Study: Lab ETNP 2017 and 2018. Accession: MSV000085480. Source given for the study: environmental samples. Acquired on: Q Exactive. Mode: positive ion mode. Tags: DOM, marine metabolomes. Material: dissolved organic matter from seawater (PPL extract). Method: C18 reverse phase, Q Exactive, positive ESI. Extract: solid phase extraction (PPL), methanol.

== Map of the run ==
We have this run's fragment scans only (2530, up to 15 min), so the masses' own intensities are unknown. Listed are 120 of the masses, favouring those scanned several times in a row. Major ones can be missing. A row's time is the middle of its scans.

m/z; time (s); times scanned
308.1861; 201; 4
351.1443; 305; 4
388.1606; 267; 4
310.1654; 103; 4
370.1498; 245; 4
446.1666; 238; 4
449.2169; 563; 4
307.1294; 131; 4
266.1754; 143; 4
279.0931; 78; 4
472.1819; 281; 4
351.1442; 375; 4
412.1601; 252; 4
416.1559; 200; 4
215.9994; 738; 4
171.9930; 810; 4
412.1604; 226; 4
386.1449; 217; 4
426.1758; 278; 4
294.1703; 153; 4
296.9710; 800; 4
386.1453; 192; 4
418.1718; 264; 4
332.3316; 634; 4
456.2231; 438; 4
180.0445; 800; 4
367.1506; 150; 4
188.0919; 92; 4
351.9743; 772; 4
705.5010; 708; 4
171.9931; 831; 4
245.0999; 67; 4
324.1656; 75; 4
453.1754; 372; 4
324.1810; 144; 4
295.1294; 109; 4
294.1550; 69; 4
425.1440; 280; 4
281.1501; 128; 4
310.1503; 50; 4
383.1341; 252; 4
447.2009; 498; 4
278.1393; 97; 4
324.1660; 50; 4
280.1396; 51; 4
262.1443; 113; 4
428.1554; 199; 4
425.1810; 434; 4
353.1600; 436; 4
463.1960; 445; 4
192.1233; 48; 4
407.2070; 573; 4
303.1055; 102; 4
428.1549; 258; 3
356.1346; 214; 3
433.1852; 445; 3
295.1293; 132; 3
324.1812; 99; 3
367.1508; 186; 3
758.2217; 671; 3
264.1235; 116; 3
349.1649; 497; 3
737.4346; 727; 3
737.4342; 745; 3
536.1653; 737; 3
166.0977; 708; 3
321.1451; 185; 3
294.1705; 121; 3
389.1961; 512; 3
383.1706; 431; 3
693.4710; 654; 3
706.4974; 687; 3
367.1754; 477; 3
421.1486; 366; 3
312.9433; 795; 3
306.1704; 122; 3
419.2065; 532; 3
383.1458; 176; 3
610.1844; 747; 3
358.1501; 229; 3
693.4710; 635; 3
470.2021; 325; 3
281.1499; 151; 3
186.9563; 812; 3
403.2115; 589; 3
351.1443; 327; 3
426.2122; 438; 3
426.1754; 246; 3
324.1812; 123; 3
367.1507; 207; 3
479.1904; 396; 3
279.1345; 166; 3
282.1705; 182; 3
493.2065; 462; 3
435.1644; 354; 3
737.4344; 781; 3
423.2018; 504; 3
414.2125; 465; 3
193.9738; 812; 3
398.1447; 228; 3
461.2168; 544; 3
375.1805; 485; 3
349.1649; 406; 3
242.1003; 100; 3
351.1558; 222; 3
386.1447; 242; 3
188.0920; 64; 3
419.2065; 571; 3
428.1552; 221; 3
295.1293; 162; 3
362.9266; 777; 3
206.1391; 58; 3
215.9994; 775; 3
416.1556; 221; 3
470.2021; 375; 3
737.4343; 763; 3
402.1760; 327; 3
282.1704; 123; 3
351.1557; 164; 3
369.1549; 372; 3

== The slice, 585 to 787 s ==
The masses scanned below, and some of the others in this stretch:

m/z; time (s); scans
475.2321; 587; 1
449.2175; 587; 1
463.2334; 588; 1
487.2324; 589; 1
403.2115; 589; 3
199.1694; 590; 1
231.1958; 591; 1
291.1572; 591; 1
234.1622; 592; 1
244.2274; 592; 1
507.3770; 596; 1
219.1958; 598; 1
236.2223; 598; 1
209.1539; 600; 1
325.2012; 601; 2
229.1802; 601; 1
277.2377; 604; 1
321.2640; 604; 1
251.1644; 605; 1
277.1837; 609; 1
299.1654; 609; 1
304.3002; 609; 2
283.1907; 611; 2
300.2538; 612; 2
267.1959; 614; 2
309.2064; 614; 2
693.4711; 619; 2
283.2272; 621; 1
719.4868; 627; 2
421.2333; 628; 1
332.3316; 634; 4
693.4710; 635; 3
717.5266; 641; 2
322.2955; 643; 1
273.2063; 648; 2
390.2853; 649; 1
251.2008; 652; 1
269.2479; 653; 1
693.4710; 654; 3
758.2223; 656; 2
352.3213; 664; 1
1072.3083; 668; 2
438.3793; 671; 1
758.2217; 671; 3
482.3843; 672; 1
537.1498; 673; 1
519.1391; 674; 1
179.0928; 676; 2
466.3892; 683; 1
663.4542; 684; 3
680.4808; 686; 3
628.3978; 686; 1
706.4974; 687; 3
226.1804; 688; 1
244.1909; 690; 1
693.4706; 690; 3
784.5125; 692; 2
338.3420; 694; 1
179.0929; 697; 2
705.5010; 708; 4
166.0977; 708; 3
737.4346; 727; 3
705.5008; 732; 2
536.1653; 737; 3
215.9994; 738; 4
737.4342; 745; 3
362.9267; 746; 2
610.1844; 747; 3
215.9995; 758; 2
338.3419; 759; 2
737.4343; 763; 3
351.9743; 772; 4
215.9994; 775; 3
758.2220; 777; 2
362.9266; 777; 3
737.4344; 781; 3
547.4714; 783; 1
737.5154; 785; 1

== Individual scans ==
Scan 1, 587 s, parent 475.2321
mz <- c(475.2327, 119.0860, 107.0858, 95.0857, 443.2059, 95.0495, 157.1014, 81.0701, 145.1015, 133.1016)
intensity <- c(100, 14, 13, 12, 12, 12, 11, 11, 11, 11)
Tentative composition C26H35O8+. Confidence 0.59.
Peak formulas, by exact mass:
81.0701 C6H9+
95.0495 C6H7O+
95.0857 C7H11+
107.0858 C8H11+
119.0860 C9H11+
133.1016 C10H13+
145.1015 C11H13+
157.1014 C12H13+
443.2059 C25H31O7+ (CH4O lost)
475.2327 precursor

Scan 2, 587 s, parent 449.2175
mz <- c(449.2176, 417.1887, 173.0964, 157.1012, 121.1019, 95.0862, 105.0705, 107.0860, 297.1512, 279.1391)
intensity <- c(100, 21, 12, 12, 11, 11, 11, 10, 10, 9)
Tentative composition C24H33O8+. Confidence 0.86.
Peak formulas, by exact mass:
95.0862 C7H11+
105.0705 C8H9+
107.0860 C8H11+
121.1019 C9H13+
157.1012 C12H13+
173.0964 C12H13O+
449.2176 precursor

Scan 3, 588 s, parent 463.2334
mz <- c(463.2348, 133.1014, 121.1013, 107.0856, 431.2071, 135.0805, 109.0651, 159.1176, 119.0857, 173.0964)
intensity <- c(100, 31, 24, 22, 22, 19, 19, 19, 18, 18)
Tentative composition C25H35O8+. Confidence 0.88.
Peak formulas, by exact mass:
107.0856 C8H11+
109.0651 C7H9O+
119.0857 C9H11+
121.1013 C9H13+
133.1014 C10H13+
135.0805 C9H11O+
159.1176 C12H15+
173.0964 C12H13O+
431.2071 C24H31O7+ (CH4O lost)
463.2348 precursor

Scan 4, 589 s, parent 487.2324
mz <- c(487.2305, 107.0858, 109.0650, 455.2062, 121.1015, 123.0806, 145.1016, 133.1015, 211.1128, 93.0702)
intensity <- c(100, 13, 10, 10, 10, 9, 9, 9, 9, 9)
Tentative composition C25H36NaO8+. This ion alone may not settle the call. Confidence 0.51.
Peak formulas, by exact mass:
93.0702 C7H9+
107.0858 C8H11+
109.0650 C7H9O+
121.1015 C9H13+
123.0806 C8H11O+
133.1015 C10H13+
145.1016 C11H13+
211.1128 C15H15O+
455.2062 C24H32NaO7+ (CH4O lost)
487.2305 precursor

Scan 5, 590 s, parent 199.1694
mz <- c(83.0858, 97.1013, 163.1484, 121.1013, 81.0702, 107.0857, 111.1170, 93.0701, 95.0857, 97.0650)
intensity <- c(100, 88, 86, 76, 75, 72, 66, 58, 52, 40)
[M+H]+ of C12H22O2; best candidate, uncertain: 5-Dodecanolide, CCCCCCCC1CCCC(=O)O1. Confidence 0.68. Likely class: Lactones.
Ranked candidates for C12H22O2 [M+H]+:
5-Dodecanolide, CCCCCCCC1CCCC(=O)O1: 0.68
gamma-Dodecalactone, CCCCCCCCC1CCC(=O)O1: 0.05
7-Hexyloxepan-2-one, CCCCCCC1CCCCC(=O)O1: 0.05
not listed: 0.22
Peak formulas, by exact mass:
81.0702 C6H9+
83.0858 C6H11+
93.0701 C7H9+
95.0857 C7H11+
97.0650 C6H9O+
97.1013 C7H13+
107.0857 C8H11+
111.1170 C8H15+ (C4H8O2 lost)
121.1013 C9H13+
163.1484 C12H19+ (2 H2O lost)

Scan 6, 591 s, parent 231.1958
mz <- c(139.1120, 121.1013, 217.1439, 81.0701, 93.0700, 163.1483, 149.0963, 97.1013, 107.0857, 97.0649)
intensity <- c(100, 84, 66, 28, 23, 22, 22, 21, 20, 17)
Likely formula C13H26O3 ([M+H]+, ion C13H27O3+). Confidence 0.96.
Peak formulas, by exact mass:
81.0701 C6H9+
93.0700 C7H9+
97.0649 C6H9O+
97.1013 C7H13+
107.0857 C8H11+
121.1013 C9H13+
163.1483 C12H19+

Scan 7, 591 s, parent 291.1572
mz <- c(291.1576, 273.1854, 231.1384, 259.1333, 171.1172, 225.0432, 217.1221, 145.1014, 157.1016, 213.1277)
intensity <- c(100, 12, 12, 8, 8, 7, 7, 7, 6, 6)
The ion is C15H24NaO4+. This ion alone may not settle the call. Confidence 0.92.
Peak formulas, by exact mass:
145.1014 C11H13+
157.1016 C12H13+
171.1172 C13H15+
213.1277 C15H17O+
217.1221 C14H17O2+
231.1384 C15H19O2+
291.1576 precursor

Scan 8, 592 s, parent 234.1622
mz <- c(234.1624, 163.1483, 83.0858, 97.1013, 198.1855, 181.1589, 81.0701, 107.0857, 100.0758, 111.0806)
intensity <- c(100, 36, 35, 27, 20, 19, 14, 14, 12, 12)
Tentative composition C12H25ClNO+. Confidence 0.79.
Peak formulas, by exact mass:
81.0701 C6H9+
83.0858 C6H11+
97.1013 C7H13+
100.0758 C5H10NO+
107.0857 C8H11+
111.0806 C7H11O+
198.1855 C12H24NO+ (HCl lost)
234.1624 precursor

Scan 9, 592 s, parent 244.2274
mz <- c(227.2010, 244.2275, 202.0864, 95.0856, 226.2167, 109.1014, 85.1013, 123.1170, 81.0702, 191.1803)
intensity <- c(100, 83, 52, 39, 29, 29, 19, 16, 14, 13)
Tentatively the lipid NAE 12:0 (C14H29NO2, [M+H]+). Confidence 0.55.
Peak formulas, by exact mass:
81.0702 C6H9+
85.1013 C6H13+
95.0856 C7H11+
109.1014 C8H13+
123.1170 C9H15+
191.1803 C14H23+ (2 H2O + NH3 lost)
226.2167 C14H28NO+ (H2O lost)
227.2010 C14H27O2+ (NH3 lost)
244.2275 precursor

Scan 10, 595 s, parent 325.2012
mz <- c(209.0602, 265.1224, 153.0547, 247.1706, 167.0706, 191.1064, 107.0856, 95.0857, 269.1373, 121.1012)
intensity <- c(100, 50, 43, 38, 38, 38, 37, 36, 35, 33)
Tentative composition C18H29O5+. Confidence 0.51.
Peak formulas, by exact mass:
95.0857 C7H11+
107.0856 C8H11+
121.1012 C9H13+
153.0547 C8H9O3+
167.0706 C9H11O3+
191.1064 C12H15O2+
247.1706 C16H23O2+ (C2H6O3 lost)

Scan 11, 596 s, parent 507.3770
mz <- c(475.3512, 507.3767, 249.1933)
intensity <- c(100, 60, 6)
Likely formula C27H52N2O5 ([M+Na]+, ion C27H52N2NaO5+). Confidence 0.78.
Peak formulas, by exact mass:
249.1933 C13H26N2NaO+
475.3512 C26H48N2NaO4+ (CH4O lost)
507.3767 precursor

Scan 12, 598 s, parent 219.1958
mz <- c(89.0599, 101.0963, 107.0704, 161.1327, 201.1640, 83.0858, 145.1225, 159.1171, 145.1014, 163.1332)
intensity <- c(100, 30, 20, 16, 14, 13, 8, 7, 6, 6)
Tentatively 1-[2-(2-butoxyethoxy)ethoxy]butane, CCCCOCCOCCOCCCC or a related isomer (C12H26O3, [M+H]+). Confidence 0.51. Likely class: Organooxygen compounds.
Peak formulas, by exact mass:
83.0858 C6H11+
101.0963 C6H13O+
107.0704 C4H11O3+
145.1225 C8H17O2+ (C4H10O lost)
163.1332 C8H19O3+ (C4H8 lost)

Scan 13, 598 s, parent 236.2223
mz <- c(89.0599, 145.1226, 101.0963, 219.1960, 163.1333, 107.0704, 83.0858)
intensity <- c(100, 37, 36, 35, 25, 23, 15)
Appears at about the same time as scan 12, and the two masses fit one molecule, C12H26O3, as [M+H]+ there and [M+NH4]+ here. Likely 1-[2-(2-butoxyethoxy)ethoxy]butane, CCCCOCCOCCOCCCC (C12H26O3, [M+NH4]+). Confidence 0.80. Likely class: Organooxygen compounds.
Ranked candidates for C12H26O3 [M+NH4]+:
1-[2-(2-butoxyethoxy)ethoxy]butane, CCCCOCCOCCOCCCC: 0.80
not listed: 0.20
Peak formulas, by exact mass:
83.0858 C6H11+
101.0963 C6H13O+ (*CCOCCCC)
107.0704 C4H11O3+
163.1333 C8H19O3+ (*OCCOCCOCCCC)
219.1960 C12H27O3+ (NH3 lost)

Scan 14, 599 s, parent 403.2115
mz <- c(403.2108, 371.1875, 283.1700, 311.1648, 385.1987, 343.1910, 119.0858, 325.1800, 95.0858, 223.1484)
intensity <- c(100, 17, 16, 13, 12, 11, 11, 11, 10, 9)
The ion is C23H31O6+. Confidence 0.98.
Peak formulas, by exact mass:
95.0858 C7H11+
119.0858 C9H11+
223.1484 C17H19+
283.1700 C19H23O2+
311.1648 C20H23O3+ (C3H8O3 lost)
325.1800 C21H25O3+ (C2H6O3 lost)
343.1910 C21H27O4+ (C2H4O2 lost)
403.2108 precursor

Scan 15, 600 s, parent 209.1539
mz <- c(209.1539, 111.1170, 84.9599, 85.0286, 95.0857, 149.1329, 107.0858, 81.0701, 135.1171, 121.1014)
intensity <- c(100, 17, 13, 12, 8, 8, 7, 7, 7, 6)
The ion is C13H21O2+. A better scan would help confirm this. Confidence 0.98.
Ranked candidates for C13H20O2 [M+H]+:
CC(=O)C=CC12OC1(C)CCCC2(C)C: 0.11
not listed: 0.89
Peak formulas, by exact mass:
81.0701 C6H9+
85.0286 C4H5O2+
95.0857 C7H11+
107.0858 C8H11+
111.1170 C8H15+ (C5H6O2 lost)
121.1014 C9H13+ (C4H8O2 lost)
135.1171 C10H15+ (C3H6O2 lost)
149.1329 C11H17+ (C2H4O2 lost)
209.1539 precursor

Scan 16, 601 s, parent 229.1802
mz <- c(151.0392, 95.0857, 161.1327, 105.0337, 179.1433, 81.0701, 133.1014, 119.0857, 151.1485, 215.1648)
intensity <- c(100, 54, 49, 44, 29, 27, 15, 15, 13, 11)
Likely formula C13H24O3 ([M+H]+, ion C13H25O3+). Confidence 0.92.
Peak formulas, by exact mass:
81.0701 C6H9+
95.0857 C7H11+
119.0857 C9H11+
133.1014 C10H13+
151.1485 C11H19+ (C2H6O3 lost)
161.1327 C12H17+
179.1433 C12H19O+
215.1648 C12H23O3+ (CH2 lost)

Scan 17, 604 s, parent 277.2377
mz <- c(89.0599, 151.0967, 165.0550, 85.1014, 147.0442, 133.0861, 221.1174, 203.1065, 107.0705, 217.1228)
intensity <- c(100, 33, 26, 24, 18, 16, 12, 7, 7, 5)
[M+H]+ of C15H32O4; best candidate, uncertain: 2-[2-(2-nonoxyethoxy)ethoxy]ethanol, CCCCCCCCCOCCOCCOCCO. Confidence 0.60. Likely class: Organooxygen compounds.
Ranked candidates for C15H32O4 [M+H]+:
2-[2-(2-nonoxyethoxy)ethoxy]ethanol, CCCCCCCCCOCCOCCOCCO: 0.60
not listed: 0.40
Peak formulas, by exact mass:
85.1014 C6H13+
107.0705 C4H11O3+
151.0967 C6H15O4+

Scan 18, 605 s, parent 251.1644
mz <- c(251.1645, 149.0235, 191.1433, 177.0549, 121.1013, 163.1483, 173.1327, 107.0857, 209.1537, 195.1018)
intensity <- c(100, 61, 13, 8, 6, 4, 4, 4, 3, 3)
Likely formula C15H22O3 ([M+H]+, ion C15H23O3+).

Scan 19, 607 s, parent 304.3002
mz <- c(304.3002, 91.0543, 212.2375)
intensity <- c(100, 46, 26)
Benzododecinium, CCCCCCCCCCCC[N+](C)(C)Cc1ccccc1 or a close isomer (C21H38N, [M]+). Confidence 0.97. Likely class: Benzene and substituted derivatives.
Peak formulas, by exact mass:
91.0543 C7H7+
212.2375 C14H30N+ (C7H8 lost)
304.3002 precursor

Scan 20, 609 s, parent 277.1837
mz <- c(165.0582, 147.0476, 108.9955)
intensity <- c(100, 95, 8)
Candidate ion formulas, none certain: C14H29O3S+, score 0.76. Top candidate: [M+H]+ of C14H28O3S. Under C14H29O3S+: assigned ions: 165.0582 C6H13O3S+, 147.0476 C6H11O2S+, 108.9955 C2H5O3S+. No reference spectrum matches.

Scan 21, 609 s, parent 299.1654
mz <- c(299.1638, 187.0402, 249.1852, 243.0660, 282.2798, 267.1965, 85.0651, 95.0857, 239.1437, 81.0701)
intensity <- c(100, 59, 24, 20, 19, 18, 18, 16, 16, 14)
Tentative composition C19H23O3+. Confidence 0.76.
Peak formulas, by exact mass:
81.0701 C6H9+
85.0651 C5H9O+
95.0857 C7H11+
187.0402 C11H7O3+
239.1437 C17H19O+ (C2H4O2 lost)
299.1638 precursor

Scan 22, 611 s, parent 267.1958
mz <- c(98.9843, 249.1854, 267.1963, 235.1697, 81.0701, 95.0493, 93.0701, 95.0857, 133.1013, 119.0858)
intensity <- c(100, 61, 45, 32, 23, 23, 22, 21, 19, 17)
The ion is C16H27O3+. Confidence 1.00.
Peak formulas, by exact mass:
81.0701 C6H9+
93.0701 C7H9+
95.0493 C6H7O+
95.0857 C7H11+
119.0858 C9H11+
133.1013 C10H13+
235.1697 C15H23O2+ (CH4O lost)
249.1854 C16H25O2+ (H2O lost)
267.1963 precursor

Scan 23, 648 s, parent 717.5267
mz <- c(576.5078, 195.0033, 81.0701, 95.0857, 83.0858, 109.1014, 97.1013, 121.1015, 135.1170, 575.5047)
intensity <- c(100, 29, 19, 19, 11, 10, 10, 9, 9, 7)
The ion is C39H75NO8P+. The selected precursor is its M+1 isotope peak.

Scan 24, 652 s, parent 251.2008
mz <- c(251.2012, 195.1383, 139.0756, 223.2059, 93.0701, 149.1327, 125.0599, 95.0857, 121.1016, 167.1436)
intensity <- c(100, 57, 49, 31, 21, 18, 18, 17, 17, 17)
Likely formula C16H26O2 ([M+H]+, ion C16H27O2+). Confidence 0.71.
Peak formulas, by exact mass:
93.0701 C7H9+
95.0857 C7H11+
121.1016 C9H13+
125.0599 C7H9O2+
139.0756 C8H11O2+
149.1327 C11H17+
167.1436 C11H19O+ (C5H8O lost)
195.1383 C12H19O2+ (C4H8 lost)
223.2059 C15H27O+ (CO lost)
251.2012 precursor

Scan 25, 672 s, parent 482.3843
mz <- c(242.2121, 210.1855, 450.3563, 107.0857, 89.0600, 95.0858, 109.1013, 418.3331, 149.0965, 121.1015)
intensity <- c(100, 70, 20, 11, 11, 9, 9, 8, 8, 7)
Likely formula C28H51NO5 ([M+H]+, ion C28H52NO5+). Confidence 0.85.
Peak formulas, by exact mass:
95.0858 C7H11+
107.0857 C8H11+
109.1013 C8H13+
121.1015 C9H13+
149.0965 C10H13O+
210.1855 C13H24NO+
242.2121 C14H28NO2+
418.3331 C26H44NO3+

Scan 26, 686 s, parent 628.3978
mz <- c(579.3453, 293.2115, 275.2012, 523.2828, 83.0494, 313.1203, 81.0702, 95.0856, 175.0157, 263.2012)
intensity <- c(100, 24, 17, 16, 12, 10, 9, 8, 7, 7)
By mass alone: 95.0856 C7H11+, 83.0494 C5H7O+, 81.0702 C6H9+. Candidate ion formulas, none certain: C33H59NO8P+, score 0.48. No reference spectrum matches.

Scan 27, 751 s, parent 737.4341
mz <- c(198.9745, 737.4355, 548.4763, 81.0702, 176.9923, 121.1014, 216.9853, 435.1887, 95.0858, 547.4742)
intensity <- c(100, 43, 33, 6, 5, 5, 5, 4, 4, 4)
By mass alone: 121.1014 C9H13+, 81.0702 C6H9+. No formula scored well. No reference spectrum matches.

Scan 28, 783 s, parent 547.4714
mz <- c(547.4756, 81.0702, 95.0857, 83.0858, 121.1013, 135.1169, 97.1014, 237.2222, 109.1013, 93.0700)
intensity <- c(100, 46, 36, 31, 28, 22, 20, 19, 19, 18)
Tentative composition C35H63O4+.
Peak formulas, by exact mass:
81.0702 C6H9+
83.0858 C6H11+
93.0700 C7H9+
95.0857 C7H11+
97.1014 C7H13+
109.1013 C8H13+
121.1013 C9H13+
135.1169 C10H15+
237.2222 C16H29O+
547.4756 precursor

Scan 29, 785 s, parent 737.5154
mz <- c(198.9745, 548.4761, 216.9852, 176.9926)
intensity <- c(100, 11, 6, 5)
The ion is C38H75NO10P+. Confidence 0.94. Likely class: Glycerophospholipids. The selected precursor is its M+1 isotope peak.

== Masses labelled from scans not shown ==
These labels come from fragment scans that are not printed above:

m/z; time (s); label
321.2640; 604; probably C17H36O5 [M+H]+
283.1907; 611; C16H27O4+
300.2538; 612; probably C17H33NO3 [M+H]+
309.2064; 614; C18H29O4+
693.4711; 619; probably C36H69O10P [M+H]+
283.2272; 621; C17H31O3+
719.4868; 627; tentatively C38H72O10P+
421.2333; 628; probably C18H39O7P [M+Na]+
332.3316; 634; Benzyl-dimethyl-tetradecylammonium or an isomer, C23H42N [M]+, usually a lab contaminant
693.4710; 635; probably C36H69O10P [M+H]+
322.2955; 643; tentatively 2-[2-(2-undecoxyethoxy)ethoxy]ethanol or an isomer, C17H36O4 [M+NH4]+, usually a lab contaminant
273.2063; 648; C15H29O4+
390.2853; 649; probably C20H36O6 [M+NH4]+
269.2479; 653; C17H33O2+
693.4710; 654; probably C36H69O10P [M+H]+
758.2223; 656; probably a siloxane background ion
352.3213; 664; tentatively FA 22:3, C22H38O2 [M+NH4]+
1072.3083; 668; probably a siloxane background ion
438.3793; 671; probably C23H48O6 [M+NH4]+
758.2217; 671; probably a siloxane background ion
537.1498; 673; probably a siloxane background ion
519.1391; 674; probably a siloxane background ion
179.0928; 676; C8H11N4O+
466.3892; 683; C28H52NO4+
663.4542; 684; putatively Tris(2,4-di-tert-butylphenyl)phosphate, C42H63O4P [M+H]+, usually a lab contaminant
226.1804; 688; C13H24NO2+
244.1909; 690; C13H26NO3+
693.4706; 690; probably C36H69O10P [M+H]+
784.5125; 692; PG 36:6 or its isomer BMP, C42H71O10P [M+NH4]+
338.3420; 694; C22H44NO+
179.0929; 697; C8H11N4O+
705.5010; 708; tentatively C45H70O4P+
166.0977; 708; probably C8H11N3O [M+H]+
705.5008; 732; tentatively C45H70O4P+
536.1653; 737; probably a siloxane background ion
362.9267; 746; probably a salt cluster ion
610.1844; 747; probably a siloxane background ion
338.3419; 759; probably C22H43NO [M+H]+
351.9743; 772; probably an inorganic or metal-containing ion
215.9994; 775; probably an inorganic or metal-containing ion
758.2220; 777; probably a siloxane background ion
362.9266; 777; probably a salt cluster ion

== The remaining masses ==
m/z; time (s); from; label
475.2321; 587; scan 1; tentatively C26H35O8+
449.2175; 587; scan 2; tentatively C24H33O8+
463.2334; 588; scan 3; tentatively C25H35O8+
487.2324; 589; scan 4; tentatively C25H36NaO8+
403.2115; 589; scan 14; C23H31O6+
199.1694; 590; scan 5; tentatively 5-Dodecanolide, C12H22O2 [M+H]+
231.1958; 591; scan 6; probably C13H26O3 [M+H]+
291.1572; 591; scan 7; probably C15H24NaO4+
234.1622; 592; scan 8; tentatively C12H25ClNO+
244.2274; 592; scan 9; tentatively NAE 12:0, C14H29NO2 [M+H]+
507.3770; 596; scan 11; probably C27H52N2O5 [M+Na]+
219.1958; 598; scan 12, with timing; probably [M+H]+ of the molecule that gives 236.2223 (likely 1-[2-(2-butoxyethoxy)ethoxy]butane), usually a lab contaminant
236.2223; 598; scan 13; likely 1-[2-(2-butoxyethoxy)ethoxy]butane, C12H26O3 [M+NH4]+, usually a lab contaminant
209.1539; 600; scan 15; probably C13H21O2+
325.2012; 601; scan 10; tentatively C18H29O5+
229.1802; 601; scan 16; probably C13H24O3 [M+H]+
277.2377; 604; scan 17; tentatively 2-[2-(2-nonoxyethoxy)ethoxy]ethanol, C15H32O4 [M+H]+, usually a lab contaminant
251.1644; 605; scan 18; probably C15H22O3 [M+H]+
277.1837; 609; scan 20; unlabelled
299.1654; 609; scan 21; tentatively C19H23O3+
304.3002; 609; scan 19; Benzododecinium or an isomer, C21H38N [M]+, usually a lab contaminant
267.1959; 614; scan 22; C16H27O3+
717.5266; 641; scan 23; perhaps an isotope peak of C39H75NO8P+
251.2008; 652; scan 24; probably C16H26O2 [M+H]+
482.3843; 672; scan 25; probably C28H51NO5 [M+H]+
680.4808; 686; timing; probably [M+NH4]+ of the molecule that gives 663.4542 (putatively Tris(2,4-di-tert-butylphenyl)phosphate), usually a lab contaminant
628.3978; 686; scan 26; unlabelled
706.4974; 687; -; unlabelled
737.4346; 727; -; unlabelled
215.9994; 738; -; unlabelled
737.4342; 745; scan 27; unlabelled
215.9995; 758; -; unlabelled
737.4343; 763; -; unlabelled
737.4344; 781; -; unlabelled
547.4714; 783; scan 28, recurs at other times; tentatively C35H63O4+ (perhaps background, or a peak's tail)
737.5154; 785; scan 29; perhaps an isotope peak of C38H75NO10P+

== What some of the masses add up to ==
- At 598 s, 2 masses probably come from one molecule, likely 1-[2-(2-butoxyethoxy)ethoxy]butane (C12H26O3), usually a lab contaminant: 236.2223 [M+NH4]+ and 219.1958 [M+H]+.
- At 684 s, 2 masses probably come from one molecule, putatively Tris(2,4-di-tert-butylphenyl)phosphate (C42H63O4P), usually a lab contaminant: 663.4542 [M+H]+ and 680.4808 [M+NH4]+.